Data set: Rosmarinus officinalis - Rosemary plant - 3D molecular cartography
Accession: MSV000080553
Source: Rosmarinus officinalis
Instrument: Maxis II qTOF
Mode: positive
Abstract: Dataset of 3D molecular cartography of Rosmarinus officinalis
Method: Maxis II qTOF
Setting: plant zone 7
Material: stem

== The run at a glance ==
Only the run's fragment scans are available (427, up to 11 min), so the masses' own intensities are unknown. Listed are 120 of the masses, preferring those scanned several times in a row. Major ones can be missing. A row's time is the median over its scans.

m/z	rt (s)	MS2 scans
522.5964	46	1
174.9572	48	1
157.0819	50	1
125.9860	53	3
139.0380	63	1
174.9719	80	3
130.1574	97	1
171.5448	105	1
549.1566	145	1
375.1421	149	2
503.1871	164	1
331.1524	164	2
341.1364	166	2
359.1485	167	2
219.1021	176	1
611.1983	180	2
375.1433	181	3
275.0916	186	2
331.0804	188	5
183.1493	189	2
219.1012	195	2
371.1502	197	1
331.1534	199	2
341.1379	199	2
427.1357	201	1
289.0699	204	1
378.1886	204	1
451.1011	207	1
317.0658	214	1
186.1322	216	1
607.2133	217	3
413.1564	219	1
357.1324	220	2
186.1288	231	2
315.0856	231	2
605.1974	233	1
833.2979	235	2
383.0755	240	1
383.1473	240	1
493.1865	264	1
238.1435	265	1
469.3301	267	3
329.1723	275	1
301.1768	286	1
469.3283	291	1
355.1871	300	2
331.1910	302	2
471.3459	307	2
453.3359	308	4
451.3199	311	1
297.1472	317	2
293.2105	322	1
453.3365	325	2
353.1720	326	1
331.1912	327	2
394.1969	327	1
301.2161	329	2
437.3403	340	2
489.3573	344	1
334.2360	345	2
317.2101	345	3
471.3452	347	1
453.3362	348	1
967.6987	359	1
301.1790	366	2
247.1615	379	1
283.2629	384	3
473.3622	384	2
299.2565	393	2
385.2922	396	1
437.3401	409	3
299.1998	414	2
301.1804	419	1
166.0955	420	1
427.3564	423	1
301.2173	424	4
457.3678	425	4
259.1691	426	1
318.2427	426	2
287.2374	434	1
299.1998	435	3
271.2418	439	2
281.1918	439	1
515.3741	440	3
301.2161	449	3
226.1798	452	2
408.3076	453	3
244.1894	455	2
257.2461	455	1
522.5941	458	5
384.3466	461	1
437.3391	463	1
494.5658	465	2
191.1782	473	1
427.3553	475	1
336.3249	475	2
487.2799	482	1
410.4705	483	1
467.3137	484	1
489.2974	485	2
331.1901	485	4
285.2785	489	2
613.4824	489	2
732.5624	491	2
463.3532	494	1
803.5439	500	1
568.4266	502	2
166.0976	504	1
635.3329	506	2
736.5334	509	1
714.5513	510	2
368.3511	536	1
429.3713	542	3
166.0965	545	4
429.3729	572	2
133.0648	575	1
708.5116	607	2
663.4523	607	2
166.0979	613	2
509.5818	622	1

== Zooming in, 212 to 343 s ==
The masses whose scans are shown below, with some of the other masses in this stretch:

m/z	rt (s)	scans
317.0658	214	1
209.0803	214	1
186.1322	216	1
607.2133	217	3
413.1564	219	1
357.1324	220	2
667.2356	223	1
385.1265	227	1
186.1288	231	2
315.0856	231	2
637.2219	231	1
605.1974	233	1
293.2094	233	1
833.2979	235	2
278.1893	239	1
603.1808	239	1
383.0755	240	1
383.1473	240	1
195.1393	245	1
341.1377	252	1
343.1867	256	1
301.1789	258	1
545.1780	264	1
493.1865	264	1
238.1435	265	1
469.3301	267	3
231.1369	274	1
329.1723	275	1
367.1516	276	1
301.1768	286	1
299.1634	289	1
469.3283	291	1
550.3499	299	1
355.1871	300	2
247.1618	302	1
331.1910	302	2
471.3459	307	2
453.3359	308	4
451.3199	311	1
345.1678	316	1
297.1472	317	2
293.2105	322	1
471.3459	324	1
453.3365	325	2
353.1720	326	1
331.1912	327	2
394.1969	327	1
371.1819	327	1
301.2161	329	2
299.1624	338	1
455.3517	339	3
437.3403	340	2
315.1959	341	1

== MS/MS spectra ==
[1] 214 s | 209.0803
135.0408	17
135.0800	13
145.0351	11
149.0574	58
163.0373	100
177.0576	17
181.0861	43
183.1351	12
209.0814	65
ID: Ion C11H13O4+, likely [M+H]+ of C11H12O4; structure open. Some main peaks are unassigned, so the spectrum may be mixed.

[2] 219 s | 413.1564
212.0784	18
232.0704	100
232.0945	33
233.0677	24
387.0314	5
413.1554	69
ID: No confident match or formula.

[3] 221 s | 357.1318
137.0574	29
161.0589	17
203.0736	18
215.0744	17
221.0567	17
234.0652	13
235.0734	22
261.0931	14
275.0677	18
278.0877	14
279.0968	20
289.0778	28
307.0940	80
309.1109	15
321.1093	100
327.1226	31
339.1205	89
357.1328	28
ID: The ion is C20H21O6+. A better scan would help confirm this.

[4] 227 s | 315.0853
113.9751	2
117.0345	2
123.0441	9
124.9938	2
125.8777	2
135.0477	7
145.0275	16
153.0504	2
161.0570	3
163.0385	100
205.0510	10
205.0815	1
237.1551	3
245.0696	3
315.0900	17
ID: Ion C17H15O6+, likely [M+H]+ of C17H14O6; structure open.
Peak formulas, by exact mass:
- m/z 123.0441 C7H7O2+ (loss of C10H8O4)
- m/z 145.0275 C9H5O2+ (loss of C8H10O4)
- m/z 163.0385 C9H7O3+ (loss of C8H8O3)
- m/z 205.0510 C11H9O4+ (loss of C6H6O2)
- m/z 315.0900 C17H15O6+ (precursor)
Candidates for C17H14O6 [M+H]+, with the chance of each:
- 3,4-Dihydroxycinnamoyl-(Z)-2-(3,4-dihydroxyphenyl)ethenol, O=C(C=Cc1ccc(O)c(O)c1)OC=Cc1ccc(O)c(O)c1: 0.07
- salvianolic acid F, O=C(O)C=Cc1ccc(O)c(O)c1C=Cc1ccc(O)c(O)c1: 0.04
- not listed: 0.89

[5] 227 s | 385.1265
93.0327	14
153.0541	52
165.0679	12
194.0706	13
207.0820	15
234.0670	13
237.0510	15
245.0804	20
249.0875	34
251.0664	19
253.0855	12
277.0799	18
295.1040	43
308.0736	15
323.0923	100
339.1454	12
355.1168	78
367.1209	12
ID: Precursor loses CH2O to 355.1168, C5H8O4 to 253.0855.

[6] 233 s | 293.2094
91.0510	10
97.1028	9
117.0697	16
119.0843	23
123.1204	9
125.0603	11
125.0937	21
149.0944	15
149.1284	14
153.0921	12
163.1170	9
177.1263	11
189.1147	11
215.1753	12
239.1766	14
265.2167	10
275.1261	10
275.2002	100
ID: Ion C18H29O3+, likely [M+H]+ of C18H28O3; structure open.
Peak formulas, by exact mass:
- m/z 117.0697 C9H9+ (loss of C9H20O3)
- m/z 125.0603 C7H9O2+ (loss of C11H20O)
- m/z 153.0921 C9H13O2+ (loss of C9H16O)
- m/z 177.1263 C12H17O+ (loss of C6H12O2)
- m/z 265.2167 C17H29O2+ (loss of CO)
- m/z 275.2002 C18H27O2+ (loss of H2O)

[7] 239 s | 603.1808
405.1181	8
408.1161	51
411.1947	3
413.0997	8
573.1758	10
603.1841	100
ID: Tentative formulas, best first: C31H32NaO11+ 0.19.

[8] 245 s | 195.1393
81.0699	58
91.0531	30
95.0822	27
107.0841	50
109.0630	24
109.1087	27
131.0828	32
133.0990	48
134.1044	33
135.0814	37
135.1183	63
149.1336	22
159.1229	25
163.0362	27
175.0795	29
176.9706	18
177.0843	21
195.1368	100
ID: The ion is C12H19O2+. A better scan would help confirm this.

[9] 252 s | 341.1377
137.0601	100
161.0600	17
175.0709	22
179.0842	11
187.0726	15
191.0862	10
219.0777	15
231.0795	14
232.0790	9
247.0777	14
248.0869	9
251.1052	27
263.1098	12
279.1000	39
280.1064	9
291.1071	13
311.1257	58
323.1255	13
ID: The ion is C20H21O5+.
Peak formulas, by exact mass:
- m/z 137.0601 C8H9O2+
- m/z 161.0600 C10H9O2+ (loss of C10H12O3)
- m/z 179.0842 C14H11+ (loss of C6H10O5)
- m/z 191.0862 C15H11+ (loss of C5H10O5)
- m/z 231.0795 C17H11O+
- m/z 251.1052 C17H15O2+ (loss of C3H6O3)
- m/z 279.1000 C18H15O3+ (loss of C2H6O2)
- m/z 311.1257 C19H19O4+ (loss of CH2O)
- m/z 323.1255 C20H19O4+ (loss of H2O)

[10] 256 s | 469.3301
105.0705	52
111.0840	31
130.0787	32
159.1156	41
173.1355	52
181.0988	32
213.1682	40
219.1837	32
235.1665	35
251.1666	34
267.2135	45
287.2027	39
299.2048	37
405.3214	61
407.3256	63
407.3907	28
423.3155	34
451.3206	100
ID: Precursor loses H2O to 451.3206. Low-mass fragments fit 105.0705 C8H9+.

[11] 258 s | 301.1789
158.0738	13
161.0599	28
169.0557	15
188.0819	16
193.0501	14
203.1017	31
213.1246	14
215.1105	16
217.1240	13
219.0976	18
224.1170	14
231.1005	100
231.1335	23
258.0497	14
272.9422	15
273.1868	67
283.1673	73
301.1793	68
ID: The ion is C19H25O3+. A better scan would help confirm this.
Peak formulas, by exact mass:
- m/z 158.0738 C11H10O+•
- m/z 161.0599 C10H9O2+ (loss of C9H16O)
- m/z 188.0819 C12H12O2+•
- m/z 231.1005 C14H15O3+ (loss of C5H10)
- m/z 273.1868 C18H25O2+ (loss of CO)
- m/z 283.1673 C19H23O2+ (loss of H2O)
- m/z 301.1793 C19H25O3+ (precursor)
Candidates for C19H24O3 [M+H]+, with the chance of each:
- Pirnabine, CC(=O)Oc1cc(C)cc2c1C1=C(CCC(C)C1)C(C)(C)O2: 0.37
- CC(C)C1=C(O)C2=C(C(=O)C1=O)C1(C)CCCC(C)(C)C1=C2: 0.07
- Sageone, CC(C)c1cc2c(c(O)c1O)C1=C(CC2)C(C)(C)CCC1=O: 0.05
- not listed: 0.51

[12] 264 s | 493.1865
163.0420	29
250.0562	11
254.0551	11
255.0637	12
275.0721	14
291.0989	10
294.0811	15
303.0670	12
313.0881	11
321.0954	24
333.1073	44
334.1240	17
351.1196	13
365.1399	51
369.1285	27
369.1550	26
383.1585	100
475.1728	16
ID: No confident match or formula.

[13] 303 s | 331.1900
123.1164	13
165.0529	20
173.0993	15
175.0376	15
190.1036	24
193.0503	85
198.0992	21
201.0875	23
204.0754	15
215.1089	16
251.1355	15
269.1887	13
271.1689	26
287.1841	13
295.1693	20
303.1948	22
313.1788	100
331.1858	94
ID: Precursor loses H2O to 313.1788, CO to 303.1948, 2 H2O to 295.1693, C2H4O2 to 271.1689. Low-mass fragments fit 123.1164 C9H15+.

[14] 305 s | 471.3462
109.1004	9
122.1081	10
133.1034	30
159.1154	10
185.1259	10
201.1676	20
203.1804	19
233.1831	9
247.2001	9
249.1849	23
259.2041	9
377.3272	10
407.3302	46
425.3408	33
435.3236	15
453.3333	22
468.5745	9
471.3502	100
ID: The ion is C30H47O4+.
Peak formulas, by exact mass:
- m/z 109.1004 C8H13+
- m/z 203.1804 C15H23+
- m/z 249.1849 C16H25O2+
- m/z 259.2041 C18H27O+
- m/z 407.3302 C29H43O+ (loss of CH2O2 + H2O)
- m/z 425.3408 C29H45O2+ (loss of CH2O2)
- m/z 435.3236 C30H43O2+ (loss of 2 H2O)
- m/z 453.3333 C30H45O3+ (loss of H2O)
- m/z 471.3502 C30H47O4+ (precursor)
Candidates, with the chance of each:
- Gypsogenin, CC1(C)CCC2(C(=O)O)CCC3(C)C(=CCC4C5(C)CCC(O)C(C)(C=O)C5CCC43C)C2C1 as [M+H]+: 0.10
- bayogenin, CC1(C)CCC2(C(=O)O)CCC3(C)C(=CCC4C5(C)CC(O)C(O)C(C)(CO)C5CCC43C)C2C1 as [M+H-H2O]+: 0.07
- not listed: 0.83

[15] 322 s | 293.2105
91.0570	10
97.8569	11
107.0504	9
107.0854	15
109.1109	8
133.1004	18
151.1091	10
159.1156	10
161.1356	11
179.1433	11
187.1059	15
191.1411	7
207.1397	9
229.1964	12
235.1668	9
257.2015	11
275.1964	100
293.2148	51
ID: Low-mass fragments fit 107.0854 C8H11+, 107.0504 C7H7O+.

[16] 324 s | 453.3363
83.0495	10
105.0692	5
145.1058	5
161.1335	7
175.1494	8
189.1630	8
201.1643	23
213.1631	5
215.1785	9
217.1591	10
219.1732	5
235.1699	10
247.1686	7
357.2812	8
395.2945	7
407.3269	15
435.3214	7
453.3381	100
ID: The ion is C30H45O3+.
Peak formulas, by exact mass:
- m/z 83.0495 C5H7O+
- m/z 105.0692 C8H9+
- m/z 161.1335 C12H17+
- m/z 175.1494 C13H19+
- m/z 189.1630 C14H21+
- m/z 201.1643 C15H21+
- m/z 213.1631 C16H21+
- m/z 215.1785 C16H23+
- m/z 217.1591 C15H21O+
- m/z 219.1732 C15H23O+
- m/z 235.1699 C15H23O2+
- m/z 247.1686 C16H23O2+
- m/z 357.2812 C24H37O2+ (loss of C6H8O)
- m/z 395.2945 C27H39O2+ (loss of C3H6O)
- m/z 453.3381 C30H45O3+ (precursor)
Candidates, with the chance of each:
- Gypsogenin, CC1(C)CCC2(C(=O)O)CCC3(C)C(=CCC4C5(C)CCC(O)C(C)(C=O)C5CCC43C)C2C1 as [M+H-H2O]+: 0.19
- C=C(C)C1CCC2(C(=O)O)CCC3(C)C(CCC4C5(C)CCC(=O)C(C)(C)C5C(O)CC43C)C12 as [M+H-H2O]+: 0.14
- CC1CCC23CCC4(C)C5(C)CCC6C(C)(C)C(=O)CCC6(C)C5C=CC4(OC2=O)C3C1C as [M+H]+: 0.10
- CC1(C(=O)O)CCC2(C)CCC3(C)C(=CCC4C5(C)CCC(O)C(C)(C=O)C5CCC43C)C2C1 as [M+H-H2O]+: 0.03
- not listed: 0.54

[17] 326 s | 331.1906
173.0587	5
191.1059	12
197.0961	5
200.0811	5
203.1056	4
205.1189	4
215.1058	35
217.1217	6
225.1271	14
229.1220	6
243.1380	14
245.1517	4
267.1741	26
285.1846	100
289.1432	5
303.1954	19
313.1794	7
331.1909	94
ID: C20H26O4, seen as [M+H]+. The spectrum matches carnosol, CC(C)c1cc2c(c(O)c1O)C13CCCC(C)(C)C1CC2OC3=O (MSI level 2).
Peak formulas, by exact mass:
- m/z 173.0587 C11H9O2+ (loss of C9H18O2)
- m/z 191.1059 C12H15O2+ (loss of C8H12O2)
- m/z 197.0961 C14H13O+ (loss of C6H14O3)
- m/z 203.1056 C13H15O2+ (loss of C7H12O2)
- m/z 215.1058 C14H15O2+ (loss of C6H12O2)
- m/z 217.1217 C14H17O2+ (loss of C6H10O2)
- m/z 225.1271 C16H17O+ (loss of C4H10O3)
- m/z 229.1220 C15H17O2+ (loss of C5H10O2)
- m/z 243.1380 C16H19O2+ (loss of C4H8O2)
- m/z 245.1517 C16H21O2+ (loss of C4H6O2)
- m/z 267.1741 C19H23O+ (loss of CH2O2 + H2O)
- m/z 285.1846 C19H25O2+ (loss of CH2O2)
- m/z 289.1432 C17H21O4+ (loss of C3H6)
- m/z 303.1954 C19H27O3+ (loss of CO)
- m/z 313.1794 C20H25O3+ (loss of H2O)
- m/z 331.1909 C20H27O4+ (precursor)

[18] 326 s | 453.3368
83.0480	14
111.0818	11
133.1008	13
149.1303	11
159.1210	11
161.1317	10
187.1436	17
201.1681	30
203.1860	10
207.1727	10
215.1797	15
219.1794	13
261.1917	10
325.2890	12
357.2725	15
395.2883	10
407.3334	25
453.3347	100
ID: The ion is C30H45O3+.

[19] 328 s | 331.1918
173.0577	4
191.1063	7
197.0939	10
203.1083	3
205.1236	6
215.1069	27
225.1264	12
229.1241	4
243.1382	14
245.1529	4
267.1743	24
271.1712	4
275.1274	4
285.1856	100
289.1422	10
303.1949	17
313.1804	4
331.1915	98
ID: [M+H]+, C20H26O4, C1CCC23C(=O)OC(CC2C1(C)C)c1cc(C(C)C)c(O)c(O)c13, carnosol [level 2].
Peak formulas, by exact mass:
- m/z 191.1063 C12H15O2+ (loss of C8H12O2)
- m/z 205.1236 C13H17O2+ (loss of C7H10O2)
- m/z 215.1069 C14H15O2+ (loss of C6H12O2)
- m/z 225.1264 C16H17O+ (loss of C4H10O3)
- m/z 243.1382 C16H19O2+ (loss of C4H8O2)
- m/z 245.1529 C16H21O2+ (loss of C4H6O2)
- m/z 267.1743 C19H23O+ (loss of CH2O2 + H2O)
- m/z 271.1712 C18H23O2+ (loss of C2H4O2)
- m/z 275.1274 C16H19O4+ (loss of C4H8)
- m/z 285.1856 C19H25O2+ (loss of CH2O2)
- m/z 289.1422 C17H21O4+ (loss of C3H6)
- m/z 303.1949 C19H27O3+ (loss of CO)
- m/z 313.1804 C20H25O3+ (loss of H2O)
- m/z 331.1915 C20H27O4+ (precursor)

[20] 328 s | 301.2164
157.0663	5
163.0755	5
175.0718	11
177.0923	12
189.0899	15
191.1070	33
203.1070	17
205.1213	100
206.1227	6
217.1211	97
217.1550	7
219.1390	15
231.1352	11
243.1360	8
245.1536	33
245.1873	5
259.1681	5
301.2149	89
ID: The ion is C20H29O2+. Likely class: Prenol lipids.
Peak formulas, by exact mass:
- m/z 163.0755 C10H11O2+ (loss of C10H18)
- m/z 177.0923 C11H13O2+ (loss of C9H16)
- m/z 189.0899 C12H13O2+ (loss of C8H16)
- m/z 191.1070 C12H15O2+ (loss of C8H14)
- m/z 203.1070 C13H15O2+ (loss of C7H14)
- m/z 205.1213 C13H17O2+ (loss of C7H12)
- m/z 217.1211 C14H17O2+ (loss of C6H12)
- m/z 219.1390 C14H19O2+ (loss of C6H10)
- m/z 245.1536 C16H21O2+ (loss of C4H8)
- m/z 259.1681 C17H23O2+ (loss of C3H6)
- m/z 301.2149 C20H29O2+ (precursor)

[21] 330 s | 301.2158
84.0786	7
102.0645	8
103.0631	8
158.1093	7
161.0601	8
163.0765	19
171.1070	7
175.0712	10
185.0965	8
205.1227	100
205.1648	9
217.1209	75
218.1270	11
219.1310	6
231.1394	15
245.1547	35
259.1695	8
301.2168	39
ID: The ion is C20H29O2+.
Peak formulas, by exact mass:
- m/z 161.0601 C10H9O2+ (loss of C10H20)
- m/z 163.0765 C10H11O2+ (loss of C10H18)
- m/z 185.0965 C13H13O+ (loss of C7H16O)
- m/z 205.1227 C13H17O2+ (loss of C7H12)
- m/z 217.1209 C14H17O2+ (loss of C6H12)
- m/z 231.1394 C15H19O2+ (loss of C5H10)
- m/z 245.1547 C16H21O2+ (loss of C4H8)
- m/z 259.1695 C17H23O2+ (loss of C3H6)
- m/z 301.2168 C20H29O2+ (precursor)
Candidates for C20H28O2 [M+H]+, with the chance of each:
- Sugiol, CC(C)c1cc2c(cc1O)C1(C)CCCC(C)(C)C1CC2=O: 0.06
- CC(C)c1cc2c3c(c1O)OC1CCC(C)(C)C(CC2)C31C: 0.04
- not listed: 0.90

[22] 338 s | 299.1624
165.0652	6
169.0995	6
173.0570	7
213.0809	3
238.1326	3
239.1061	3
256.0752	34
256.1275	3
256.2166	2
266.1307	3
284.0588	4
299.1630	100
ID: Ion formula probably C19H23O3+. A better scan would help confirm this.

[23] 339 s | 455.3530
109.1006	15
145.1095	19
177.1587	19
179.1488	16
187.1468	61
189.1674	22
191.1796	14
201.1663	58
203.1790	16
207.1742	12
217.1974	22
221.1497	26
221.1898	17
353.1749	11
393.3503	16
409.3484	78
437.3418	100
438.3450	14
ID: Ion C30H47O3+, likely [M+H]+ of C30H46O3; structure open.
Peak formulas, by exact mass:
- m/z 109.1006 C8H13+
- m/z 187.1468 C14H19+
- m/z 191.1796 C14H23+
- m/z 203.1790 C15H23+
- m/z 207.1742 C14H23O+
- m/z 221.1898 C15H25O+
- m/z 393.3503 C29H45+ (loss of CH2O3)
- m/z 409.3484 C29H45O+ (loss of CH2O2)
- m/z 437.3418 C30H45O2+ (loss of H2O)
Candidates, with the chance of each:
- CC1(C)CCC23CCC4(C)C(CCC5C6(C)CCC(=O)C(C)(C)C6CCC54C)C2C1OC3=O as [M+H]+: 0.05
- Abruslactone A, CC12CC(OC1=O)C1(C)CCC3(C)C(=CCC4C5(C)CCC(O)C(C)(C)C5CCC43C)C1C2 as [M+H]+: 0.04
- Hederagenin, CC1(C)CCC2(C(=O)O)CCC3(C)C(=CCC4C5(C)CCC(O)C(C)(CO)C5CCC43C)C2C1 as [M+H-H2O]+: 0.03
- not listed: 0.88

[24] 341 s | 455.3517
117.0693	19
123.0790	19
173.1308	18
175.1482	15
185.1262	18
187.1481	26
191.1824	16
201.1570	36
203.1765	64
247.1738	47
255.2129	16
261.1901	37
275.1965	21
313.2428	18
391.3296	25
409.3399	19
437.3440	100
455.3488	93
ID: Ion C30H47O3+, likely [M+H]+ of C30H46O3; structure open. Some main peaks are unassigned, so the spectrum may be mixed.

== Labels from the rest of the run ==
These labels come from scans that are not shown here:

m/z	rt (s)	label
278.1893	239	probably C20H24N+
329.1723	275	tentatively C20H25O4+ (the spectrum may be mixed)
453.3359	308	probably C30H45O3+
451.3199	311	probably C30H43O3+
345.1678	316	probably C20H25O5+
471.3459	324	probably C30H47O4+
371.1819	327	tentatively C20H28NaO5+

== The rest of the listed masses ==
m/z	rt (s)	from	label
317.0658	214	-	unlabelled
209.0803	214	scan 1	probably C11H12O4 [M+H]+ (the spectrum may be mixed)
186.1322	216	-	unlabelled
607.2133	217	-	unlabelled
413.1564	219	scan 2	unlabelled
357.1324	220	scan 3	probably C20H21O6+
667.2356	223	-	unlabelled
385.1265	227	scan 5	unlabelled
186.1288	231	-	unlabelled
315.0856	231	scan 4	probably C17H14O6 [M+H]+
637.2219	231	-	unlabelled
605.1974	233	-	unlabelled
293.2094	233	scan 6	probably C18H28O3 [M+H]+
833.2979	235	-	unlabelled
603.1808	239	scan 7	unlabelled
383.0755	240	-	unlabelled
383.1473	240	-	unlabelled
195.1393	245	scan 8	probably C12H19O2+
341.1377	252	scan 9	C20H21O5+
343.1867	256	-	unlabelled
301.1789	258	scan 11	probably C19H25O3+
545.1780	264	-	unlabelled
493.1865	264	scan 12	unlabelled
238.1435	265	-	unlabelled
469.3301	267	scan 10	unlabelled
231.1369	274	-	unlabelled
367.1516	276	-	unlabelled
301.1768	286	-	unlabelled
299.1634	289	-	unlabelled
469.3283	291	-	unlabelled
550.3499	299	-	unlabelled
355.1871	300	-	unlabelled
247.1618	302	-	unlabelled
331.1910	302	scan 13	unlabelled
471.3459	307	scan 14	C30H47O4+
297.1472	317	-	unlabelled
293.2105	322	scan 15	unlabelled
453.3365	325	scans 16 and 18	C30H45O3+
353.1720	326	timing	probably [M+Na]+ of the molecule that gives 331.1912 (putatively carnosol)
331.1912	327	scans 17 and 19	putatively carnosol, C20H26O4 [M+H]+
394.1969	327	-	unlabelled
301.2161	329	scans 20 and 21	C20H29O2+
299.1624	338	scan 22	tentatively C19H23O3+
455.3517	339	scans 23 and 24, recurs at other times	probably C30H46O3 [M+H]+ (perhaps background, or a peak's tail)
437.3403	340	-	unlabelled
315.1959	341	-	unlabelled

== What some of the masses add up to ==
- At 327 s, 2 masses probably come from one molecule, putatively carnosol (C20H26O4): 331.1912 [M+H]+ and 353.1720 [M+Na]+.